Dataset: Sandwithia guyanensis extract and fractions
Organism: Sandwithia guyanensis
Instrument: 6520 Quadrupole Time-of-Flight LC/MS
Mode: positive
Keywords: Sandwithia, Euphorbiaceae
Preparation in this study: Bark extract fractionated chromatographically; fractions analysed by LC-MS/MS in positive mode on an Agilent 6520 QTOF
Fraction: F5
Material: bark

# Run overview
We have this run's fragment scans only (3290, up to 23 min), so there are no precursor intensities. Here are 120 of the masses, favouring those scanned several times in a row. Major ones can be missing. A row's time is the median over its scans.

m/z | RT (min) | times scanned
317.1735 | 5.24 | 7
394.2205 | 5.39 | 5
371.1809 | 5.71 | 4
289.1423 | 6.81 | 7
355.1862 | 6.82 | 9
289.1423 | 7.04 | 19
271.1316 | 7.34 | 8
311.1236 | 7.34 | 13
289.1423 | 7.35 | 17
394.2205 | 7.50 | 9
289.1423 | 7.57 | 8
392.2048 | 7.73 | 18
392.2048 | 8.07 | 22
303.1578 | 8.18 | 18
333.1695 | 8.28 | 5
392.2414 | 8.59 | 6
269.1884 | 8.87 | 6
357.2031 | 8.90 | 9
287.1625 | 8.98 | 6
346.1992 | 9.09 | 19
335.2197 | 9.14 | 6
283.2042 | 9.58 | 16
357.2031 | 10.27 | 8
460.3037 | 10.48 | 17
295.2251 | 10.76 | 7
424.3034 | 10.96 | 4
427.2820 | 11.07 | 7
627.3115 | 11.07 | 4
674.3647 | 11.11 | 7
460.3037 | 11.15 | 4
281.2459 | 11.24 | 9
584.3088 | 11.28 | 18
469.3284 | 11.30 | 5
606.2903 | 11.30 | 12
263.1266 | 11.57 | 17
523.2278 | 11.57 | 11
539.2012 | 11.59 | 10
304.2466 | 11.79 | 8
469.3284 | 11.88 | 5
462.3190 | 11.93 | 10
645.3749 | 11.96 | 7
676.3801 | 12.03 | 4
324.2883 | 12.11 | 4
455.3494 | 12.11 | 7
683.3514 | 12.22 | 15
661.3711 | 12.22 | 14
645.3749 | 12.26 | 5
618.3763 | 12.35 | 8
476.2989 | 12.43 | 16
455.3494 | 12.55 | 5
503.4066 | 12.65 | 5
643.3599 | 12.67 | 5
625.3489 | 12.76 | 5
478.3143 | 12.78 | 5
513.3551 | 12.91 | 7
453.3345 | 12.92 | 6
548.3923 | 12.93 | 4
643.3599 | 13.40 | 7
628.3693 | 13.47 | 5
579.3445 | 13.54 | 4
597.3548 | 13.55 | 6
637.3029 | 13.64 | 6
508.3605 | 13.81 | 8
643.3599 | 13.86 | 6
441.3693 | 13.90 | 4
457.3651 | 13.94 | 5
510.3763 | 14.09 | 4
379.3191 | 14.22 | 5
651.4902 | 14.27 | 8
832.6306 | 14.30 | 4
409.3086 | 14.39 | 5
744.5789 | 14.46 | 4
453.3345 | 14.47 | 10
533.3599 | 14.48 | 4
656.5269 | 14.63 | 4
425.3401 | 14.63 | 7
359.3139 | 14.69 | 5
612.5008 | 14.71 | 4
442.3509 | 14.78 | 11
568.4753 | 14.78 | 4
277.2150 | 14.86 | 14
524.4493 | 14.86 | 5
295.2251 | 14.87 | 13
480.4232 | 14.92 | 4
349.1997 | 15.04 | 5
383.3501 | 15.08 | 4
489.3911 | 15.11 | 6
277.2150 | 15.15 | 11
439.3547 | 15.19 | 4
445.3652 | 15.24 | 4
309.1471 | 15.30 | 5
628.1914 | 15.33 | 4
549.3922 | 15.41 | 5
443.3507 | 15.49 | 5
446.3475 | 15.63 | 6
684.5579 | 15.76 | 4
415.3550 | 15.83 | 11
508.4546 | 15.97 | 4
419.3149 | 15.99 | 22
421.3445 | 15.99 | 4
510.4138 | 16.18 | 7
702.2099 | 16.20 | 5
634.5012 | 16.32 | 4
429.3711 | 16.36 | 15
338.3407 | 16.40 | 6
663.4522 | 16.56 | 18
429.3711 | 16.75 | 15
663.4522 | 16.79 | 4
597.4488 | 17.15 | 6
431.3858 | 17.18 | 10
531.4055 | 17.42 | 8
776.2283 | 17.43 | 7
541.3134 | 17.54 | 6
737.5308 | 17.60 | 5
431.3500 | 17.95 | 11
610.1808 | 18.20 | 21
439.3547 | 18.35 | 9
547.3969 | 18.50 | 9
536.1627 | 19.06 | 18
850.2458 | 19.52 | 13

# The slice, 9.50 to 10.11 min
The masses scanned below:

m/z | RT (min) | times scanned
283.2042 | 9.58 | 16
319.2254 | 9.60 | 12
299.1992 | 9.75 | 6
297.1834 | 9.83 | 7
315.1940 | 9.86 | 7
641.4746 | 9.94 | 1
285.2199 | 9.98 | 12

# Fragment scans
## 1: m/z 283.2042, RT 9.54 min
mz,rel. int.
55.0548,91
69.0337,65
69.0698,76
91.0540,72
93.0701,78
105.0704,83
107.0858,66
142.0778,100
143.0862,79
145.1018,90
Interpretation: Composition C20H27O+; not identified further. Confidence 0.91.
Assigned peaks: 145.1018 C11H13+ | 143.0862 C11H11+ | 142.0778 C11H10+• | 107.0858 C8H11+ | 105.0704 C8H9+ | 93.0701 C7H9+ | 91.0540 C7H7+ | 69.0698 C5H9+ | 69.0337 C4H5O+ | 55.0548 C4H7+

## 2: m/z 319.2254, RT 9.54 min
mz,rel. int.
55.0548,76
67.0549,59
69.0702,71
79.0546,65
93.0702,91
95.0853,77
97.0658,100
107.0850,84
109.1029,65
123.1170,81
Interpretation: Likely formula C20H30O3 ([M+H]+, ion C20H31O3+). Confidence 0.72.
Assigned peaks: 123.1170 C9H15+ | 107.0850 C8H11+ | 97.0658 C6H9O+ | 95.0853 C7H11+ | 93.0702 C7H9+ | 79.0546 C6H7+ | 69.0702 C5H9+ | 67.0549 C5H7+ | 55.0548 C4H7+

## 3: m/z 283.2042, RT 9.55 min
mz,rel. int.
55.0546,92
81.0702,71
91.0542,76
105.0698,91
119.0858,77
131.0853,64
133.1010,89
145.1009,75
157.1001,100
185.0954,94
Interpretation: Comes out with scan 2, and the two masses fit one molecule, C20H30O3, as [M+H]+ there and [M+H-2H2O]+ here. That would make the ion C20H27O+.
Assigned peaks: 185.0954 C13H13O+ (loss of C7H14) | 145.1009 C11H13+ | 133.1010 C10H13+ | 131.0853 C10H11+ | 119.0858 C9H11+ | 105.0698 C8H9+ | 91.0542 C7H7+ | 81.0702 C6H9+ | 55.0546 C4H7+

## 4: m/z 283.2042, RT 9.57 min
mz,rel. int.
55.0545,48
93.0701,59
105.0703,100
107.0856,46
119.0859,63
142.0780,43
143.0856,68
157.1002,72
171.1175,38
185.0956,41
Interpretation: Comes out with scan 2, and together they fit one molecule, C20H30O3, as [M+H]+ there and [M+H-2H2O]+ here. The ion is then C20H27O+.
Assigned peaks: 185.0956 C13H13O+ (loss of C7H14) | 171.1175 C13H15+ | 143.0856 C11H11+ | 142.0780 C11H10+• | 119.0859 C9H11+ | 107.0856 C8H11+ | 105.0703 C8H9+ | 93.0701 C7H9+ | 55.0545 C4H7+

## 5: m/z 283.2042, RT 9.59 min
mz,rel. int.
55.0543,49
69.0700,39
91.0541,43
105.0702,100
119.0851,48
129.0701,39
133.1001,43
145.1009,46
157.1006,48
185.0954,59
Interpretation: Appears at about the same time as scan 2, and the two masses fit one molecule, C20H30O3, as [M+H]+ there and [M+H-2H2O]+ here. The ion is then C20H27O+.
Assigned peaks: 185.0954 C13H13O+ (loss of C7H14) | 157.1006 C12H13+ | 145.1009 C11H13+ | 129.0701 C10H9+ | 119.0851 C9H11+ | 105.0702 C8H9+ | 91.0541 C7H7+ | 69.0700 C5H9+ | 55.0543 C4H7+

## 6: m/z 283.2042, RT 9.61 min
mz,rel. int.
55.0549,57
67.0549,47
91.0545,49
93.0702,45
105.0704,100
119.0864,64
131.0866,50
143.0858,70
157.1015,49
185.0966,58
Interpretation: Elutes with scan 2, and together they fit one molecule, C20H30O3, as [M+H]+ there and [M+H-2H2O]+ here. The ion is then C20H27O+.
Assigned peaks: 185.0966 C13H13O+ (loss of C7H14) | 157.1015 C12H13+ | 143.0858 C11H11+ | 119.0864 C9H11+ | 105.0704 C8H9+ | 93.0702 C7H9+ | 91.0545 C7H7+ | 67.0549 C5H7+ | 55.0549 C4H7+

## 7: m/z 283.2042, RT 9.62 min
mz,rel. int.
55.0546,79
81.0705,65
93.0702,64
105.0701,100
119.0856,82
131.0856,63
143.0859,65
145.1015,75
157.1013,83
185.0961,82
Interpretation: Elutes with scan 2, and the two masses fit one molecule, C20H30O3, as [M+H]+ there and [M+H-2H2O]+ here. So this ion is probably C20H27O+.
Assigned peaks: 185.0961 C13H13O+ (loss of C7H14) | 157.1013 C12H13+ | 145.1015 C11H13+ | 143.0859 C11H11+ | 131.0856 C10H11+ | 119.0856 C9H11+ | 105.0701 C8H9+ | 93.0702 C7H9+ | 81.0705 C6H9+ | 55.0546 C4H7+

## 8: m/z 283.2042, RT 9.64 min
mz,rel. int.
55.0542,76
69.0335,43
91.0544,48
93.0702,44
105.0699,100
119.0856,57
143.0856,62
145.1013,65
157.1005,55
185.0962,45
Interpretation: Comes out with scan 2, and together they fit one molecule, C20H30O3, as [M+H]+ there and [M+H-2H2O]+ here. So this ion is probably C20H27O+.
Assigned peaks: 185.0962 C13H13O+ (loss of C7H14) | 157.1005 C12H13+ | 145.1013 C11H13+ | 143.0856 C11H11+ | 119.0856 C9H11+ | 105.0699 C8H9+ | 93.0702 C7H9+ | 91.0544 C7H7+ | 69.0335 C4H5O+ | 55.0542 C4H7+

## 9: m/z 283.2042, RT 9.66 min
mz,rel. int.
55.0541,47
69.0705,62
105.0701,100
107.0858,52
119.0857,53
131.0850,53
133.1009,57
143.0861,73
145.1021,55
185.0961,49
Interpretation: Comes out with scan 2, and the two masses fit one molecule, C20H30O3, as [M+H]+ there and [M+H-2H2O]+ here. So this ion is probably C20H27O+.
Assigned peaks: 185.0961 C13H13O+ (loss of C7H14) | 145.1021 C11H13+ | 143.0861 C11H11+ | 133.1009 C10H13+ | 131.0850 C10H11+ | 119.0857 C9H11+ | 107.0858 C8H11+ | 105.0701 C8H9+ | 69.0705 C5H9+ | 55.0541 C4H7+

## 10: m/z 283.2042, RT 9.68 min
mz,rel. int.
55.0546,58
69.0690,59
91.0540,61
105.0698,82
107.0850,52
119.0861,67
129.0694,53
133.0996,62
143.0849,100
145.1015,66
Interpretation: Elutes with scan 2, and together they fit one molecule, C20H30O3, as [M+H]+ there and [M+H-2H2O]+ here. The ion is then C20H27O+.
Assigned peaks: 145.1015 C11H13+ | 143.0849 C11H11+ | 129.0694 C10H9+ | 119.0861 C9H11+ | 107.0850 C8H11+ | 105.0698 C8H9+ | 91.0540 C7H7+ | 69.0690 C5H9+ | 55.0546 C4H7+

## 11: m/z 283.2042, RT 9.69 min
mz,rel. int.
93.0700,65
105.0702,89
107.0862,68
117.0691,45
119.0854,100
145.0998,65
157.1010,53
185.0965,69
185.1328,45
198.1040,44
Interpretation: Elutes with scan 2, and together they fit one molecule, C20H30O3, as [M+H]+ there and [M+H-2H2O]+ here. So this ion is probably C20H27O+.
Assigned peaks: 198.1040 C14H14O+• | 185.1328 C14H17+ (loss of C6H10O) | 185.0965 C13H13O+ (loss of C7H14) | 157.1010 C12H13+ | 119.0854 C9H11+ | 117.0691 C9H9+ | 107.0862 C8H11+ | 105.0702 C8H9+ | 93.0700 C7H9+

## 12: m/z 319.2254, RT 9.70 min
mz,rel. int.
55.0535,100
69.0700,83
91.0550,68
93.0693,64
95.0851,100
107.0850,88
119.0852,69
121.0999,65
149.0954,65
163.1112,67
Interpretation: Likely formula C20H30O3 ([M+H]+, ion C20H31O3+). Confidence 0.83.
Assigned peaks: 163.1112 C11H15O+ | 149.0954 C10H13O+ | 119.0852 C9H11+ | 107.0850 C8H11+ | 95.0851 C7H11+ | 93.0693 C7H9+ | 91.0550 C7H7+ | 69.0700 C5H9+ | 55.0535 C4H7+

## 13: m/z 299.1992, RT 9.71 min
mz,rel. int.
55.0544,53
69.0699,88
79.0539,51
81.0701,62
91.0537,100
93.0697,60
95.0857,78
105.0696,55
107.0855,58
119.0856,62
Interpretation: Composition C20H27O2+; not identified further. Confidence 1.00.
Assigned peaks: 119.0856 C9H11+ | 107.0855 C8H11+ | 105.0696 C8H9+ | 95.0857 C7H11+ | 93.0697 C7H9+ | 91.0537 C7H7+ | 81.0701 C6H9+ | 79.0539 C6H7+ | 69.0699 C5H9+ | 55.0544 C4H7+
Ranked candidates for C20H26O2 [M+H]+: Norethindrone, C#CC1(O)CCC2C3CCC4=CC(=O)CCC4C3CCC21C 0.45 | CC=C(C)C=CC=C(C)C=CC1=C(C)C(=O)C(O)=CC1(C)C 0.08 | CC(=O)C(C)=CC=CC=CC=CC1=C(C)C(=O)CCC1(C)C 0.06 | 4-oxoretinal, CC(C=CC=C(C)C=CC1=C(C)C(=O)CCC1(C)C)=CC=O 0.04 | other 0.37

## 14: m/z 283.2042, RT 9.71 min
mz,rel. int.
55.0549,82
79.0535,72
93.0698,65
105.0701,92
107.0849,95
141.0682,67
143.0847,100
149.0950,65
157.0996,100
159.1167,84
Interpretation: Comes out with scan 2, and together they fit one molecule, C20H30O3, as [M+H]+ there and [M+H-2H2O]+ here. So this ion is probably C20H27O+.
Assigned peaks: 159.1167 C12H15+ | 143.0847 C11H11+ | 107.0849 C8H11+ | 105.0701 C8H9+ | 93.0698 C7H9+ | 79.0535 C6H7+ | 55.0549 C4H7+

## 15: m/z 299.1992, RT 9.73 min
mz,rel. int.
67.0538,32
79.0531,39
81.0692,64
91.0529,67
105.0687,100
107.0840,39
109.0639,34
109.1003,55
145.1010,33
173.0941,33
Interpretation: Composition C20H27O2+; not identified further.

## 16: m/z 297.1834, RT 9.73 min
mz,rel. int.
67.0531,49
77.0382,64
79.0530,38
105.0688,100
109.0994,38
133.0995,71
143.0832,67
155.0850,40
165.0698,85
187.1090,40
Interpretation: Composition C20H25O2+; not identified further. Much of the strong signal is not assigned to this ion.

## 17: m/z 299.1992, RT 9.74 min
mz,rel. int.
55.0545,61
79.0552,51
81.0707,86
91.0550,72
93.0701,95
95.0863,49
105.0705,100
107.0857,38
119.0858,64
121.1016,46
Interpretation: Composition C20H27O2+; not identified further. Confidence 1.00.
Assigned peaks: 119.0858 C9H11+ | 107.0857 C8H11+ | 105.0705 C8H9+ | 95.0863 C7H11+ | 93.0701 C7H9+ | 91.0550 C7H7+ | 81.0707 C6H9+ | 79.0552 C6H7+ | 55.0545 C4H7+

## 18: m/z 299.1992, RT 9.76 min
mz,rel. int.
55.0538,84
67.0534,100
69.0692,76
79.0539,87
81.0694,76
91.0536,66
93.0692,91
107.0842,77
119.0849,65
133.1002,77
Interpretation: Composition C20H27O2+; not identified further. Confidence 1.00.
Assigned peaks: 119.0849 C9H11+ | 93.0692 C7H9+ | 91.0536 C7H7+ | 81.0694 C6H9+ | 79.0539 C6H7+ | 69.0692 C5H9+ | 67.0534 C5H7+ | 55.0538 C4H7+

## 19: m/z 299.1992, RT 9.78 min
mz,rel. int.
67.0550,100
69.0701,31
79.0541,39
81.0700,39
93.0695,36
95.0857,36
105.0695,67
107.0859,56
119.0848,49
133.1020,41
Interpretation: Composition C20H27O2+; not identified further. Confidence 0.99.
Assigned peaks: 133.1020 C10H13+ | 119.0848 C9H11+ | 107.0859 C8H11+ | 105.0695 C8H9+ | 95.0857 C7H11+ | 93.0695 C7H9+ | 81.0700 C6H9+ | 79.0541 C6H7+ | 69.0701 C5H9+ | 67.0550 C5H7+

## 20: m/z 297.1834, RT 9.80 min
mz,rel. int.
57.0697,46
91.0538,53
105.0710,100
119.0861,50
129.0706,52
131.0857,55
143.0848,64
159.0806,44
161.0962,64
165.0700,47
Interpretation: Composition C20H25O2+; not identified further. Confidence 0.99.
Assigned peaks: 165.0700 C13H9+ | 161.0962 C11H13O+ | 159.0806 C11H11O+ | 143.0848 C11H11+ | 131.0857 C10H11+ | 129.0706 C10H9+ | 119.0861 C9H11+ | 91.0538 C7H7+ | 57.0697 C4H9+

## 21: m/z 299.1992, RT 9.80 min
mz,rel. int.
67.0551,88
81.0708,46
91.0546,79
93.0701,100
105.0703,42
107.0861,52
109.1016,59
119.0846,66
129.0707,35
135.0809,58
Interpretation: Composition C20H27O2+; not identified further. Confidence 1.00.
Assigned peaks: 135.0809 C9H11O+ | 129.0707 C10H9+ | 119.0846 C9H11+ | 109.1016 C8H13+ | 107.0861 C8H11+ | 105.0703 C8H9+ | 93.0701 C7H9+ | 91.0546 C7H7+ | 81.0708 C6H9+ | 67.0551 C5H7+
Ranked candidates for C20H26O2 [M+H]+: Norethynodrel, C#CC1(O)CCC2C3CCC4=C(CCC(=O)C4)C3CCC21C 0.15 | Norethindrone, C#CC1(O)CCC2C3CCC4=CC(=O)CCC4C3CCC21C 0.07 | other 0.78

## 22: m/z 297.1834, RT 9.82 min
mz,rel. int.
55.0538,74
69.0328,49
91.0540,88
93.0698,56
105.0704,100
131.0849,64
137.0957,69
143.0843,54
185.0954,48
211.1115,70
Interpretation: Ion formula probably C20H25O2+. Confidence 0.85.
Assigned peaks: 211.1115 C15H15O+ (loss of C5H10O) | 185.0954 C13H13O+ | 137.0957 C9H13O+ | 131.0849 C10H11+ | 105.0704 C8H9+ | 93.0698 C7H9+ | 91.0540 C7H7+ | 69.0328 C4H5O+ | 55.0538 C4H7+

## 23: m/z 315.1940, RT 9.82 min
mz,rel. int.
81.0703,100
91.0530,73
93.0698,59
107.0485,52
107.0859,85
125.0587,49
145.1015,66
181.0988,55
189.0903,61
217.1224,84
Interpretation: Composition C20H27O3+; not identified further. Confidence 1.00.
Assigned peaks: 217.1224 C14H17O2+ (loss of C6H10O) | 189.0903 C12H13O2+ | 145.1015 C11H13+ | 107.0859 C8H11+ | 107.0485 C7H7O+ | 93.0698 C7H9+ | 81.0703 C6H9+

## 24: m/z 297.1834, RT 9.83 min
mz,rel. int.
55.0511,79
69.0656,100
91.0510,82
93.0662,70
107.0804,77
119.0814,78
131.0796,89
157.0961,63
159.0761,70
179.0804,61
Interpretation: Ion formula probably C20H25O2+. Much of the strong signal is not assigned to this ion.

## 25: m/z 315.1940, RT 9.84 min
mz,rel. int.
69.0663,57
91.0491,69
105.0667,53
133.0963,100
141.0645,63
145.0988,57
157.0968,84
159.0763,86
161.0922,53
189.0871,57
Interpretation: Composition C20H27O3+; not identified further. Much of the strong signal is not assigned to this ion.

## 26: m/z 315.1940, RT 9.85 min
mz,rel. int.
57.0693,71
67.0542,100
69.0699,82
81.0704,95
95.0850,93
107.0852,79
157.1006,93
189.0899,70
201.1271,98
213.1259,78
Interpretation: Likely formula C20H26O3 ([M+H]+, ion C20H27O3+). Confidence 0.83.
Assigned peaks: 201.1271 C14H17O+ | 157.1006 C12H13+ | 107.0852 C8H11+ | 95.0850 C7H11+ | 81.0704 C6H9+ | 69.0699 C5H9+ | 67.0542 C5H7+ | 57.0693 C4H9+

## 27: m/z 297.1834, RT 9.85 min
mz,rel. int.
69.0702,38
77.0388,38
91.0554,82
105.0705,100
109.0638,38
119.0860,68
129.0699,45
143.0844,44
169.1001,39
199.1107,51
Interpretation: Composition C20H25O2+; not identified further. Confidence 0.99.
Assigned peaks: 129.0699 C10H9+ | 119.0860 C9H11+ | 105.0705 C8H9+ | 77.0388 C6H5+ | 69.0702 C5H9+
Ranked candidates for C20H24O2 [M+H]+: Exemestane, C=C1CC2C(CCC3(C)C(=O)CCC23)C2(C)C=CC(=O)C=C12 0.24 | other 0.76

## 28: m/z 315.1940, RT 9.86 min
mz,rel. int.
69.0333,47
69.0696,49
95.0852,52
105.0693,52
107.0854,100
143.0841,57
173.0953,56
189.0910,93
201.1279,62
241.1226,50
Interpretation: Ion formula probably C20H27O3+. Confidence 0.60.
Assigned peaks: 241.1226 C16H17O2+ (loss of C4H10O) | 201.1279 C14H17O+ | 189.0910 C12H13O2+ | 173.0953 C12H13O+ | 107.0854 C8H11+ | 105.0693 C8H9+ | 95.0852 C7H11+ | 69.0696 C5H9+ | 69.0333 C4H5O+

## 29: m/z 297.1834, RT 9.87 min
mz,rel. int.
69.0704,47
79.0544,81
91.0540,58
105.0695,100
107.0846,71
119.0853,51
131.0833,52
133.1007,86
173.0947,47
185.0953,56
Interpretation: Composition C20H25O2+; not identified further. Confidence 1.00.
Assigned peaks: 185.0953 C13H13O+ | 133.1007 C10H13+ | 119.0853 C9H11+ | 107.0846 C8H11+ | 105.0695 C8H9+ | 91.0540 C7H7+ | 79.0544 C6H7+ | 69.0704 C5H9+

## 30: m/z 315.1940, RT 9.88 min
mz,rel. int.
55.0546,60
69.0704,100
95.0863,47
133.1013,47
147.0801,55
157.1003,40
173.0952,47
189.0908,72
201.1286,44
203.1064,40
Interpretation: Likely formula C20H26O3 ([M+H]+, ion C20H27O3+). Confidence 0.84.
Assigned peaks: 203.1064 C13H15O2+ | 189.0908 C12H13O2+ | 157.1003 C12H13+ | 147.0801 C10H11O+ | 133.1013 C10H13+ | 95.0863 C7H11+ | 69.0704 C5H9+ | 55.0546 C4H7+
Ranked candidates for C20H26O3 [M+H]+: 4-Oxoretinoic acid, CC(C=CC1=C(C)C(=O)CCC1(C)C)=CC=CC(C)=CC(=O)O 0.16 | Lanugone A, C=CCC1C(=O)C2=C(C(=O)C1O)C1(C)CCCC(C)(C)C1C=C2 0.04 | other 0.80

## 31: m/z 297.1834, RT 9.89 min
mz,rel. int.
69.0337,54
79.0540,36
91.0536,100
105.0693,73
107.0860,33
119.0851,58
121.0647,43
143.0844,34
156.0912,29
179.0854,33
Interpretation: Composition C20H25O2+; not identified further. Confidence 1.00.
Assigned peaks: 179.0854 C14H11+ | 121.0647 C8H9O+ | 119.0851 C9H11+ | 107.0860 C8H11+ | 105.0693 C8H9+ | 91.0536 C7H7+ | 79.0540 C6H7+ | 69.0337 C4H5O+
Ranked candidates for C20H24O2 [M+H]+: Exemestane, C=C1CC2C(CCC3(C)C(=O)CCC23)C2(C)C=CC(=O)C=C12 0.32 | other 0.68

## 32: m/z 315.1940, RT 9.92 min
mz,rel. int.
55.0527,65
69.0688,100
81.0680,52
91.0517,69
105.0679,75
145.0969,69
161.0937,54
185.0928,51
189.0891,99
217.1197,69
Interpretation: Composition C20H27O3+; not identified further. Much of the strong signal is not assigned to this ion.

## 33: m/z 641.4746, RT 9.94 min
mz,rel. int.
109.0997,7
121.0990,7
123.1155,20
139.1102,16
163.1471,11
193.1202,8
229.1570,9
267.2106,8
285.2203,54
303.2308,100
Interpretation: Composition C40H65O6+; not identified further. Confidence 0.94.
Assigned peaks: 303.2308 C20H31O2+ | 285.2203 C20H29O+ | 267.2106 C20H27+

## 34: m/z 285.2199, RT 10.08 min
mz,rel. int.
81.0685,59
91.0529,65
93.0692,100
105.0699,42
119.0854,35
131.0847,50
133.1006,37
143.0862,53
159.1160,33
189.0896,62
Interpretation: Composition C20H29O+; not identified further. Confidence 1.00.
Assigned peaks: 159.1160 C12H15+ | 143.0862 C11H11+ | 133.1006 C10H13+ | 131.0847 C10H11+ | 119.0854 C9H11+ | 105.0699 C8H9+ | 93.0692 C7H9+
Ranked candidates for C20H28O [M+H]+: Lynestrenol, C#CC1(O)CCC2C3CCC4=CCCCC4C3CCC21C 0.24 | 3,4-didehydro retinol, CC(C=CC1=C(C)C=CCC1(C)C)=CC=CC(C)=CCO 0.07 | Cingestol, C#CC1(O)CCC2C3CC=C4CCCCC4C3CCC21C 0.07 | other 0.62

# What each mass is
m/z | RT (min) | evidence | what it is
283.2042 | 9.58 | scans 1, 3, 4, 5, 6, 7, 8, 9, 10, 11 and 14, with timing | probably [M+H-2H2O]+ of the molecule that gives 319.2254 (C20H30O3)
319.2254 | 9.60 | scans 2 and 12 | probably C20H30O3 [M+H]+
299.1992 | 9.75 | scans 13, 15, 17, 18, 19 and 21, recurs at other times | C20H27O2+ (perhaps background, or a peak's tail)
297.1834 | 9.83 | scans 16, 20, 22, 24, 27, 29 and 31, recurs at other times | probably C20H25O2+ (the spectrum may be mixed) (perhaps background, or a peak's tail)
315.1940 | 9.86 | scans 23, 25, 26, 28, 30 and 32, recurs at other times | probably C20H26O3 [M+H]+ (perhaps background, or a peak's tail)
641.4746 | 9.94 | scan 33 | C40H65O6+
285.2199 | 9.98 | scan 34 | C20H29O+

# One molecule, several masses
- At 9.60 min, 2 masses probably come from one molecule, C20H30O3: 319.2254 [M+H]+ and 283.2042 [M+H-2H2O]+.